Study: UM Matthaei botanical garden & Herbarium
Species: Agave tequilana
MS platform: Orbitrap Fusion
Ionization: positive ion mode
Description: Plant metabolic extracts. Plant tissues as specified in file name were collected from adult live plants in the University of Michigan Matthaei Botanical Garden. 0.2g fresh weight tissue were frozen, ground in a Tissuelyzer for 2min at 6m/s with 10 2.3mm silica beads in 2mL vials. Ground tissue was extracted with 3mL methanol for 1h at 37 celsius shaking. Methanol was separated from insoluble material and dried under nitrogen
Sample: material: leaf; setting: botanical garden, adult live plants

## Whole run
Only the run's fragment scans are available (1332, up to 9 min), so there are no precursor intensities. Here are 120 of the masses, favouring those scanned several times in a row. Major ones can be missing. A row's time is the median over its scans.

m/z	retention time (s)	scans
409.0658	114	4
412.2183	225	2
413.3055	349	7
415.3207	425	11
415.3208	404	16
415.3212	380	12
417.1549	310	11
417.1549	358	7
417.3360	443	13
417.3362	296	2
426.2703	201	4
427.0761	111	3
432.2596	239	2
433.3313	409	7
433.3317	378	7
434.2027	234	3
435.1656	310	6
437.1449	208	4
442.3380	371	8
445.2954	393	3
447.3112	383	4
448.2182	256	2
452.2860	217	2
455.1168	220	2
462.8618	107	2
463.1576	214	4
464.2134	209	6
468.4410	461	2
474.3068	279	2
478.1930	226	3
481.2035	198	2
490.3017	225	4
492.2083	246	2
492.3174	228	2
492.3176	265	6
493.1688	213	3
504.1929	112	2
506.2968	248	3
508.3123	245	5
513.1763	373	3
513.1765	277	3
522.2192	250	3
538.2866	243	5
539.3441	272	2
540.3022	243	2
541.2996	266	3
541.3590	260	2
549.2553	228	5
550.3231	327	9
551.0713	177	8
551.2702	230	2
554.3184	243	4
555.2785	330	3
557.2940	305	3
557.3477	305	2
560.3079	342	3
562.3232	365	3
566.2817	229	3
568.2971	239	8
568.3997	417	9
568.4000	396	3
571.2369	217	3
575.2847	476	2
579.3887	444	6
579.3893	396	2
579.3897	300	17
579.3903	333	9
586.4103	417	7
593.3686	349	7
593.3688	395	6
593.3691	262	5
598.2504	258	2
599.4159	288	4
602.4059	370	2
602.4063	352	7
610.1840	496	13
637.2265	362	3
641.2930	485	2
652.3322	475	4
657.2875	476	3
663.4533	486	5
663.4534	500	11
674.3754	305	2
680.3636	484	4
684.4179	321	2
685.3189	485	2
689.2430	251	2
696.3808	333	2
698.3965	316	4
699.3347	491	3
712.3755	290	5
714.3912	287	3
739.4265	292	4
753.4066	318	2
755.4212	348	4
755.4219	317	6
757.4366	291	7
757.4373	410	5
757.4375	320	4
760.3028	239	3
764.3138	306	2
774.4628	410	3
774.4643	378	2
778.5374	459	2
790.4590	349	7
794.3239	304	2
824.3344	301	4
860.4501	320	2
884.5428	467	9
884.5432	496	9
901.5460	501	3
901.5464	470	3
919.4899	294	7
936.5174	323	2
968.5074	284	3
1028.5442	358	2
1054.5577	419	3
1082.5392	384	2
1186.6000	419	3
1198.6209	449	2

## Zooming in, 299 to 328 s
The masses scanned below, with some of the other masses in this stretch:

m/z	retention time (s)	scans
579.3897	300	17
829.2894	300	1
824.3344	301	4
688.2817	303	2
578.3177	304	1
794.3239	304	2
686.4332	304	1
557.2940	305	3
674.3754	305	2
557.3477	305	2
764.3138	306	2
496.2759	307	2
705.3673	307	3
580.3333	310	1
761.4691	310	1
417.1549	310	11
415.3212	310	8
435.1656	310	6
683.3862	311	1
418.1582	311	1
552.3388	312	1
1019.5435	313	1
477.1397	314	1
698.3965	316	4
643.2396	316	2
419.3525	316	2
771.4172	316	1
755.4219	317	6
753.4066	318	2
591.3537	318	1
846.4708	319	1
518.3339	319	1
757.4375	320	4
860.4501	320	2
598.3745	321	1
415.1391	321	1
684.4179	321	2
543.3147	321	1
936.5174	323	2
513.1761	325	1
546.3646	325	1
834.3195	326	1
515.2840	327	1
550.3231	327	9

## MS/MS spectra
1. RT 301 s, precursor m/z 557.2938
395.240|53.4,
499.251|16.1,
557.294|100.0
Mass differences fit C6H10O5 to 395.240. Ion formula probably C26H46NaO11+. (p = 0.63)

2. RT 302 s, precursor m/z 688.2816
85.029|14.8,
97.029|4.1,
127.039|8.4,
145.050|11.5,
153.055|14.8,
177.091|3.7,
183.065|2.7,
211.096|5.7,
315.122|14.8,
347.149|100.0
Ion C31H46NO16+, likely [M+NH4]+ of C31H42O16; structure open. (p = 0.97)

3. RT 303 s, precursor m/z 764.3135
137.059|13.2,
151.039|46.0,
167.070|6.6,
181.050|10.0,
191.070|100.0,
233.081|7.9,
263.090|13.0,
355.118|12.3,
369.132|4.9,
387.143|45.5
[M+NH4]+ of C37H46O16; a weak lead is COc1cc(C2OC(c3cc(OC)c(OC(CO)C(O)c4ccc(OC5OC(CO)C(O)C(O)C5O)c(OC)c4)c(OC)c3)C3COCC23)ccc1O or something close to it. (p = 0.52) Class: Lignan glycosides.

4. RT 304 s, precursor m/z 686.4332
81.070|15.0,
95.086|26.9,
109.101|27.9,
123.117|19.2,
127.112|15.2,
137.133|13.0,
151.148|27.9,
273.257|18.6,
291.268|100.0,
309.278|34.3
Ion C32H64NO14+, likely [M+NH4]+ of C32H60O14; structure open. (p = 0.95)

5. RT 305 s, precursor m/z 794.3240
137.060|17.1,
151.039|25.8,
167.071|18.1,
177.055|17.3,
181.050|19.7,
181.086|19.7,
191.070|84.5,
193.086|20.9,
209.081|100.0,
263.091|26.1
[M+NH4]+ of C38H48O17; a weak lead is COc1cc(C(O)C(CO)Oc2c(OC)cc(C3OC(c4cc(OC)c(O)c(OC)c4)C4COCC34)cc2OC)ccc1OC1OC(CO)C(O)C(O)C1O or something close to it. (p = 0.52)

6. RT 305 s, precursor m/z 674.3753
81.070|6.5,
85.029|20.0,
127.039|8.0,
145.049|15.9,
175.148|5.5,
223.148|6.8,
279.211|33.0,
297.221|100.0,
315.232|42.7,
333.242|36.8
[M+NH4]+ of C33H52O13; a weak lead is Carumbelloside I, CC(=O)C1CCC2(O)C3CC=C4CC(OC5OC(COC6OC(CO)C(O)C(O)C6O)C(O)C(O)C5O)CCC4(C)C3CCC12C or something close to it. (p = 0.52). Class: Steroids and steroid derivatives.
Possible structures for C33H52O13 [M+NH4]+ (probability):
0.18 Carumbelloside I, CC(=O)C1CCC2(O)C3CC=C4CC(OC5OC(COC6OC(CO)C(O)C(O)C6O)C(O)C(O)C5O)CCC4(C)C3CCC12C
0.16 CC(=O)C1CCC2(O)C3CC=C4CC(OC5OC(CO)C(OC6OC(CO)C(O)C(O)C6O)C(O)C5O)CCC4(C)C3CCC12C
0.66 other

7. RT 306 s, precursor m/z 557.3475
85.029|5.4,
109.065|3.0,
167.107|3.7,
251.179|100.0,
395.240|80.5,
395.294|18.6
Mass differences fit C6H10O5 to 395.294. Ion formula probably C33H49O7+. (p = 0.71)

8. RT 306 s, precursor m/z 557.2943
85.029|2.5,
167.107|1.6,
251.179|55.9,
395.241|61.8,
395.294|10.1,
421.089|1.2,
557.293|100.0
Mass differences fit C6H10O5 to 395.241. Ion formula probably C26H46NaO11+. Another ion of the same compound would help confirm this. (p = 0.63)

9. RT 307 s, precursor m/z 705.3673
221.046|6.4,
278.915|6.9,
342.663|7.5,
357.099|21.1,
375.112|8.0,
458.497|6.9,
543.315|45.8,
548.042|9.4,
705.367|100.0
Ion C32H58NaO15+, likely [M+Na]+ of C32H58O15; structure open. (p = 0.88) Class: Prenol lipids. Another ion of the same compound would help confirm this.

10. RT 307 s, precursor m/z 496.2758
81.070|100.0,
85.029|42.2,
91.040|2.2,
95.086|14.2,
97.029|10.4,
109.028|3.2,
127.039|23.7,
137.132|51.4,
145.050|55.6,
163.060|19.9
[M+NH4]+ of C22H38O11; a weak lead is Jasminoside N, CC(C)=CCCC(C)=CCOC1OC(COC2OC(CO)C(O)C(O)C2O)C(O)C(O)C1O or something close to it. (p = 0.51).
Possible structures for C22H38O11 [M+NH4]+ (probability):
0.12 Jasminoside N, CC(C)=CCCC(C)=CCOC1OC(COC2OC(CO)C(O)C(O)C2O)C(O)C(O)C1O
0.09 C=CC(C)(CCC=C(C)C)OC1OC(CO)C(OC2OC(CO)C(O)C(O)C2O)C(O)C1O
0.06 CC(C)=CCCC(C)=CCOC1OC(CO)C(OC2OC(CO)C(O)C(O)C2O)C(O)C1O
0.03 C=CC(C)(CCC=C(C)C)OC1OC(COC2OC(CO)C(O)C(O)C2O)C(O)C(O)C1O (in silico)
0.70 other

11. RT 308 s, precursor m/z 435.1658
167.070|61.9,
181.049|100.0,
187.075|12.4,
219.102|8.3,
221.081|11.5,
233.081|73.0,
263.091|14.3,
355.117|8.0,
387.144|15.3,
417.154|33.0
Mass differences fit H2O to 417.154. [M+H]+ of C22H26O9; a weak lead is Ciwujiatone, COc1cc(C(=O)C2COC(c3cc(OC)c(O)c(OC)c3)C2CO)cc(OC)c1O or something close to it. (p = 0.52).
Possible structures for C22H26O9 [M+H]+ (probability):
0.27 Ciwujiatone, COc1cc(C(=O)C2COC(c3cc(OC)c(O)c(OC)c3)C2CO)cc(OC)c1O
0.03 COc1cc(C2OCC3C2COC3(O)c2cc(OC)c(O)c(OC)c2)cc(OC)c1O (in silico)
0.70 other

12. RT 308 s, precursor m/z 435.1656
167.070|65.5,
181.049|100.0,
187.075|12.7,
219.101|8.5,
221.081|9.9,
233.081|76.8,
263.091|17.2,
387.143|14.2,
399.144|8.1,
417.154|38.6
Mass differences fit H2O to 417.154. [M+H]+ of C22H26O9; a weak lead is Ciwujiatone, COc1cc(C(=O)C2COC(c3cc(OC)c(O)c(OC)c3)C2CO)cc(OC)c1O or something close to it. (p = 0.52). Class: Furanoid lignans.
Possible structures for C22H26O9 [M+H]+ (probability):
0.27 Ciwujiatone, COc1cc(C(=O)C2COC(c3cc(OC)c(O)c(OC)c3)C2CO)cc(OC)c1O
0.03 COc1cc(C2OCC3C2COC3(O)c2cc(OC)c(O)c(OC)c2)cc(OC)c1O (in silico)
0.70 other

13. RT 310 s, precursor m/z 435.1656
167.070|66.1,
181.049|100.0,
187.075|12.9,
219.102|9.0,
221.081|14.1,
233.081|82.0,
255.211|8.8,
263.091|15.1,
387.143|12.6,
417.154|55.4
Mass differences fit H2O to 417.154. [M+H]+ of C22H26O9; a weak lead is Ciwujiatone, COc1cc(C(=O)C2COC(c3cc(OC)c(O)c(OC)c3)C2CO)cc(OC)c1O or something close to it. (p = 0.52).
Possible structures for C22H26O9 [M+H]+ (probability):
0.27 Ciwujiatone, COc1cc(C(=O)C2COC(c3cc(OC)c(O)c(OC)c3)C2CO)cc(OC)c1O
0.03 COc1cc(C2OCC3C2COC3(O)c2cc(OC)c(O)c(OC)c2)cc(OC)c1O (in silico)
0.70 other

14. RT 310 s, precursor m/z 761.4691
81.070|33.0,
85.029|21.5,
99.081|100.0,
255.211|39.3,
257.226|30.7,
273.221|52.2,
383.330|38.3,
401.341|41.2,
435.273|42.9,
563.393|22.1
Assigned ions: 401.341 C27H45O2+, 273.221 C19H29O+, 99.081 C6H11O+. Ion C39H69O14+, likely [M+H]+ of C39H68O14; structure open. (p = 0.99)

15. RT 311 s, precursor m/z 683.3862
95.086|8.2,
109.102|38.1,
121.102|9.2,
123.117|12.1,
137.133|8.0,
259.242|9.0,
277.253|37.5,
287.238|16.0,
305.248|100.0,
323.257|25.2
Comes out with scan 9, and together they fit one molecule, C32H58O15, as [M+Na]+ there and [M+H]+ here. Going by this scan only: Low-mass fragments fit 137.133 C10H17+, 123.117 C9H15+, 121.102 C9H13+, 109.102 C8H13+. Tentative formulas, best first: C32H59O15+, score 0.74. If right, neutral C32H58O15, [M+H]+. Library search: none.

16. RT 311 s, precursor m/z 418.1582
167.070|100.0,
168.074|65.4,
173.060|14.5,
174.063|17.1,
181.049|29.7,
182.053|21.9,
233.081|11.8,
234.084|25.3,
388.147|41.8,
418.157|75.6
Mass differences fit CH2O to 388.147. Composition C22H25O8+; not identified further. What was isolated is the M+1 isotope of that ion.

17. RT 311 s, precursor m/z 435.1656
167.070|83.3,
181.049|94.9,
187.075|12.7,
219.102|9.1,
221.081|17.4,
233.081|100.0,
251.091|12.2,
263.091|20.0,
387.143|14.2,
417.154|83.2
Mass differences fit H2O to 417.154. [M+H]+ of C22H26O9; a weak lead is Ciwujiatone, COc1cc(C(=O)C2COC(c3cc(OC)c(O)c(OC)c3)C2CO)cc(OC)c1O or something close to it. (p = 0.52). Class: Furanoid lignans.
Possible structures for C22H26O9 [M+H]+ (probability):
0.27 Ciwujiatone, COc1cc(C(=O)C2COC(c3cc(OC)c(O)c(OC)c3)C2CO)cc(OC)c1O
0.03 COc1cc(C2OCC3C2COC3(O)c2cc(OC)c(O)c(OC)c2)cc(OC)c1O (in silico)
0.70 other

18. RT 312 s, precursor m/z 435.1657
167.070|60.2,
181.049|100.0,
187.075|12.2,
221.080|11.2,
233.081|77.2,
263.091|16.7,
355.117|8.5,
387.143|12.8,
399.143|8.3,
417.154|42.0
Mass differences fit H2O to 417.154. Peaks explained: 417.154 C22H25O8+, 233.081 C13H13O4+, 181.049 C9H9O4+, 167.070 C9H11O3+. [M+H]+ of C22H26O9; a weak lead is Ciwujiatone, COc1cc(C(=O)C2COC(c3cc(OC)c(O)c(OC)c3)C2CO)cc(OC)c1O or something close to it. (p = 0.52).
Possible structures for C22H26O9 [M+H]+ (probability):
0.27 Ciwujiatone, COc1cc(C(=O)C2COC(c3cc(OC)c(O)c(OC)c3)C2CO)cc(OC)c1O
0.03 COc1cc(C2OCC3C2COC3(O)c2cc(OC)c(O)c(OC)c2)cc(OC)c1O (in silico)
0.70 other

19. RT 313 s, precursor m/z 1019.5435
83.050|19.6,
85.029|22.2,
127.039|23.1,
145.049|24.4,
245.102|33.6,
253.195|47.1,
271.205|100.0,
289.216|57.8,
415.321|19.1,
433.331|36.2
Ion C50H83O21+, likely [M+H]+ of C50H82O21; structure open. (p = 0.73) Class: Steroids and steroid derivatives.

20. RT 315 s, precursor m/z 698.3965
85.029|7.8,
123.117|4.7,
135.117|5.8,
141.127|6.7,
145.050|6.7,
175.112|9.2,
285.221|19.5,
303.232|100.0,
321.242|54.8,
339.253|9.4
Ion C32H60NO15+, likely [M+NH4]+ of C32H56O15; structure open. (p = 0.93)

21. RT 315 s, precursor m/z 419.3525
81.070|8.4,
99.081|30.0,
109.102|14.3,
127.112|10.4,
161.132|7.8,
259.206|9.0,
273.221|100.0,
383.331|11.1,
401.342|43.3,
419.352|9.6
Fragments: 401.342 C27H45O2+, 273.221 C19H29O+, 99.081 C6H11O+. Composition C27H47O3+; not identified further. (p = 1.00) Class: Steroids and steroid derivatives.

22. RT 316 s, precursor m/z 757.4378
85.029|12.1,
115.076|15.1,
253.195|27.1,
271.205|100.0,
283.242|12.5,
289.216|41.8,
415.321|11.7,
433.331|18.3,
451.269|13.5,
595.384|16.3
Mass differences fit C6H10O5 to 595.384, C12H20O10 to 433.331. Ion C39H65O14+, likely [M+H]+ of C39H64O14; structure open. (p = 0.87) Class: Steroids and steroid derivatives.

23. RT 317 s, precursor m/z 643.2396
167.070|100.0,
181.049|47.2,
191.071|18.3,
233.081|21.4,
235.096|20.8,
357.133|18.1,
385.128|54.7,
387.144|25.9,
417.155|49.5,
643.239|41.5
Fragment formulas: 385.128 C21H21O7+, 167.070 C9H11O3+. Composition C33H39O13+; not identified further. (p = 1.00)

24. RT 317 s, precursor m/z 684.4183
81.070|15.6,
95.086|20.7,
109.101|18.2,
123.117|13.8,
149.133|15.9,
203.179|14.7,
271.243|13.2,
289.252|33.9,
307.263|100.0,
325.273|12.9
Assigned product ions: 307.263 C20H35O2+, 289.252 C20H33O+, 95.086 C7H11+. Ion formula probably C32H62NO14+. (p = 0.59)

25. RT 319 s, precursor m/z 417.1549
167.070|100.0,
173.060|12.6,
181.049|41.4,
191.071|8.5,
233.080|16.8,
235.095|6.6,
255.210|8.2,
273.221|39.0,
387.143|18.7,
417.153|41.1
Comes out with scan 11, and the two masses fit one molecule, C22H26O9, as [M+H]+ there and [M+H-H2O]+ here. Mass differences fit CH2O to 387.143. Tentatively Ciwujiatone, COc1cc(C(=O)C2COC(c3cc(OC)c(O)c(OC)c3)C2CO)cc(OC)c1O (C22H26O9, [M+H-H2O]+). (p = 0.57). Class: Furanoid lignans.
Possible structures for C22H26O9 [M+H-H2O]+ (probability):
0.57 Ciwujiatone, COc1cc(C(=O)C2COC(c3cc(OC)c(O)c(OC)c3)C2CO)cc(OC)c1O
0.03 COc1cc(C2OCC3C2COC3(O)c2cc(OC)c(O)c(OC)c2)cc(OC)c1O (in silico)
0.40 other

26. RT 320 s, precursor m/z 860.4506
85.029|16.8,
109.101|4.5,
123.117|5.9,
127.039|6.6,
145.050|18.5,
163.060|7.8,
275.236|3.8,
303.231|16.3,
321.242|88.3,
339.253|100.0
Low-mass fragments fit 145.050 C6H9O4+, 127.039 C6H7O3+, 123.117 C9H15+. No formula scored well. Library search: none.

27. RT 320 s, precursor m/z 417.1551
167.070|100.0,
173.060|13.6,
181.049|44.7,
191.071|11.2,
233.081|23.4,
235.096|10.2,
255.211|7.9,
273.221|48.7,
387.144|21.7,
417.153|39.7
This mass peaks at the same time as that of scan 11, and together they fit one molecule, C22H26O9, as [M+H]+ there and [M+H-H2O]+ here. Mass differences fit CH2O to 387.144. Tentatively Ciwujiatone, COc1cc(C(=O)C2COC(c3cc(OC)c(O)c(OC)c3)C2CO)cc(OC)c1O (C22H26O9, [M+H-H2O]+). (p = 0.57).
Possible structures for C22H26O9 [M+H-H2O]+ (probability):
0.57 Ciwujiatone, COc1cc(C(=O)C2COC(c3cc(OC)c(O)c(OC)c3)C2CO)cc(OC)c1O
0.03 COc1cc(C2OCC3C2COC3(O)c2cc(OC)c(O)c(OC)c2)cc(OC)c1O (in silico)
0.40 other

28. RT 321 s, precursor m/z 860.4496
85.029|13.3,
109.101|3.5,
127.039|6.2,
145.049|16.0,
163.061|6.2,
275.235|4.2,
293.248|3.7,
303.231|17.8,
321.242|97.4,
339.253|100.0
Low-mass fragments fit 145.049 C6H9O4+, 127.039 C6H7O3+. No formula scored well. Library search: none.

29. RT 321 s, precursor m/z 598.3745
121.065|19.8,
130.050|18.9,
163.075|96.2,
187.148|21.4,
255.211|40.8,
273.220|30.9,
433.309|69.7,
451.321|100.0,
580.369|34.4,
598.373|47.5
Assigned ions: 451.321 C30H43O3+, 433.309 C30H41O2+, 163.075 C10H11O2+. Ion formula probably C35H52NO7+. (p = 0.83)

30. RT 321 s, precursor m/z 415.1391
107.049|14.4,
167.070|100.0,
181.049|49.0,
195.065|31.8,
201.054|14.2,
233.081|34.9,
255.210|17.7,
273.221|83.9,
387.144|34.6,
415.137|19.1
Composition C22H23O8+; not identified further. (p = 0.99).
Possible structures (probability):
0.19 COc1cc(C=C(C=O)C(C=O)=Cc2cc(OC)c(O)c(OC)c2)cc(OC)c1O as [M+H]+
0.07 C=C(C(=O)c1cc(OC)c(O)c(OC)c1)C(CO)C(=O)c1cc(OC)c(O)c(OC)c1 as [M+H-H2O]+
0.04 COc1cc(C2OC(=O)C3C(c4cc(OC)c(O)c(OC)c4)OCC23)cc(OC)c1O as [M+H-H2O]+ (in silico)
0.70 other

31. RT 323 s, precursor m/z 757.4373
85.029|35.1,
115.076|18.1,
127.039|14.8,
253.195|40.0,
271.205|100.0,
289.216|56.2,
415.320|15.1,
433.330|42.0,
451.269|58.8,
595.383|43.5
Mass differences fit C6H10O5 to 595.383, C12H20O10 to 433.330. Assigned product ions: 595.383 C33H55O9+, 451.269 C25H39O7+, 289.216 C19H29O2+, 271.205 C19H27O+. Ion C39H65O14+, likely [M+H]+ of C39H64O14; structure open. (p = 0.86)

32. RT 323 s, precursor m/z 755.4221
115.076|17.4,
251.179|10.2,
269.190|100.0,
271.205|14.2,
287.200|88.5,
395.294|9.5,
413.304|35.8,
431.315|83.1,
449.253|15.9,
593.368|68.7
Fragments: 287.200 C19H27O2+, 269.190 C19H25O+. Composition C39H63O14+; not identified further. (p = 0.99)

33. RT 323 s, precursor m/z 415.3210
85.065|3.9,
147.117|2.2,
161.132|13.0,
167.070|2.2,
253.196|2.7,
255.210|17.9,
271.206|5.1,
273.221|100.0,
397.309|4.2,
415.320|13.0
Composition C27H43O3+; not identified further. (p = 1.00)

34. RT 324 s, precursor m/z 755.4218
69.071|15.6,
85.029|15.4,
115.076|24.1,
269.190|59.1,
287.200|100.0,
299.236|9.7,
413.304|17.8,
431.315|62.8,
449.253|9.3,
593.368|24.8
Ion C39H63O14+, likely [M+H]+ of C39H62O14; structure open. (p = 0.94).
Possible structures for C39H62O14 [M+H]+ (probability):
0.42 Pamaqueside, CC1CCC2(OC1)OC1CC3C4CCC5CC(OC6OC(CO)C(OC7OC(CO)C(O)C(O)C7O)C(O)C6O)CCC5(C)C4C(=O)CC3(C)C1C2C
0.58 other

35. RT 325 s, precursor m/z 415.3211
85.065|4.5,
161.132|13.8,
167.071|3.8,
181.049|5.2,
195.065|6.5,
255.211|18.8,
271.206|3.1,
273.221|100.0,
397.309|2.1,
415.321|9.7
Assigned product ions: 273.221 C19H29O+, 255.211 C19H27+. Composition C27H43O3+; not identified further. (p = 0.98)

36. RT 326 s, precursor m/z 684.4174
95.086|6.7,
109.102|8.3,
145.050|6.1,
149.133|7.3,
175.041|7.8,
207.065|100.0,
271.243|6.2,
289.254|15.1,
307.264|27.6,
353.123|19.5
Ion C32H62NO14+, likely [M+NH4]+ of C32H58O14; structure open. A better scan would help confirm this. (p = 0.79)

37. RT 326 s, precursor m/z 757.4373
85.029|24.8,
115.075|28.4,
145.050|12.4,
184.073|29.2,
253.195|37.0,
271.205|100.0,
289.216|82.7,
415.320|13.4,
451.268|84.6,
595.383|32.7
Mass differences fit C6H10O5 to 595.383. Fragments: 451.268 C25H39O7+, 271.205 C19H27O+. Ion C39H65O14+, likely [M+H]+ of C39H64O14; structure open. (p = 0.85) Class: Steroids and steroid derivatives.

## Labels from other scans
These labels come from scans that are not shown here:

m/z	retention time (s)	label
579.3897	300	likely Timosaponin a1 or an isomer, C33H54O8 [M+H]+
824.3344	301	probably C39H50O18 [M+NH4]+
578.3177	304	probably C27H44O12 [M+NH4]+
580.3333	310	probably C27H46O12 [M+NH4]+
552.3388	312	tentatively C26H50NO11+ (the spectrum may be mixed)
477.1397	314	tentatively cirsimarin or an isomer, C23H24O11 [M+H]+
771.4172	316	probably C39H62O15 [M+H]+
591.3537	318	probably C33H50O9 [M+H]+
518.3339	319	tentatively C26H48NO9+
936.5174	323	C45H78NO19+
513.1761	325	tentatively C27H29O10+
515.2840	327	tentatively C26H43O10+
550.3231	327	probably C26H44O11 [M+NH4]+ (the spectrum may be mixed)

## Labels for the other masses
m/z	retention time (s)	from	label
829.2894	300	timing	probably [M+Na]+ of the molecule that gives 824.3344 (C39H50O18)
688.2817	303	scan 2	probably C31H42O16 [M+NH4]+
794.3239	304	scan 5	tentatively COc1cc(C(O)C(CO)Oc2c(OC)cc(C3OC(c4cc(OC)c(O)c(OC)c4)C4COCC34)cc2OC)ccc1OC1OC(CO)C(O)C(O)C1O or an isomer, C38H48O17 [M+NH4]+
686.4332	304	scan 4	probably C32H60O14 [M+NH4]+
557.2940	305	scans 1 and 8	tentatively C26H46NaO11+
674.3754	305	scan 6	tentatively Carumbelloside I or an isomer, C33H52O13 [M+NH4]+
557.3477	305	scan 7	tentatively C33H49O7+
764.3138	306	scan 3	tentatively COc1cc(C2OC(c3cc(OC)c(OC(CO)C(O)c4ccc(OC5OC(CO)C(O)C(O)C5O)c(OC)c4)c(OC)c3)C3COCC23)ccc1O or an isomer, C37H46O16 [M+NH4]+
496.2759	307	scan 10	tentatively Jasminoside N or an isomer, C22H38O11 [M+NH4]+
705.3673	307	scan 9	probably C32H58O15 [M+Na]+
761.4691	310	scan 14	probably C39H68O14 [M+H]+
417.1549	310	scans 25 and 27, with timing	probably [M+H-H2O]+ of the molecule that gives 435.1656 (tentatively Ciwujiatone or an isomer)
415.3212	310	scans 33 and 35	C27H43O3+
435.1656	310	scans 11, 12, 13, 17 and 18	tentatively Ciwujiatone or an isomer, C22H26O9 [M+H]+
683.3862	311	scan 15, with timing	probably [M+H]+ of the molecule that gives 705.3673 (C32H58O15)
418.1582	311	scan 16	perhaps an isotope peak of C22H25O8+
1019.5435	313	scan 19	probably C50H82O21 [M+H]+
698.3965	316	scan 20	probably C32H56O15 [M+NH4]+
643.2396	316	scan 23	C33H39O13+
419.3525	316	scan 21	C27H47O3+
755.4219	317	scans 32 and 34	probably C39H62O14 [M+H]+
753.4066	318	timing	probably [M+H-H2O]+ of the molecule that gives 771.4172 (C39H62O15)
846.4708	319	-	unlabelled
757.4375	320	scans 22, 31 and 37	probably C39H64O14 [M+H]+
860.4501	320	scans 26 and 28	unlabelled
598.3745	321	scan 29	tentatively C35H52NO7+
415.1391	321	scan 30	C22H23O8+
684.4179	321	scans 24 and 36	probably C32H58O14 [M+NH4]+
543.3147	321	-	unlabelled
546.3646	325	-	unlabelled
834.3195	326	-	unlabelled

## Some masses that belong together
- At 301 s, 2 masses probably come from one molecule, C39H50O18: 824.3344 [M+NH4]+ and 829.2894 [M+Na]+.
- At 307 s, 2 masses probably come from one molecule, C32H58O15: 705.3673 [M+Na]+ and 683.3862 [M+H]+.
- At 310 s, 2 masses probably come from one molecule, tentatively Ciwujiatone or an isomer (C22H26O9): 435.1656 [M+H]+ and 417.1549 [M+H-H2O]+.
- At 316 s, 2 masses probably come from one molecule, C39H62O15: 771.4172 [M+H]+ and 753.4066 [M+H-H2O]+.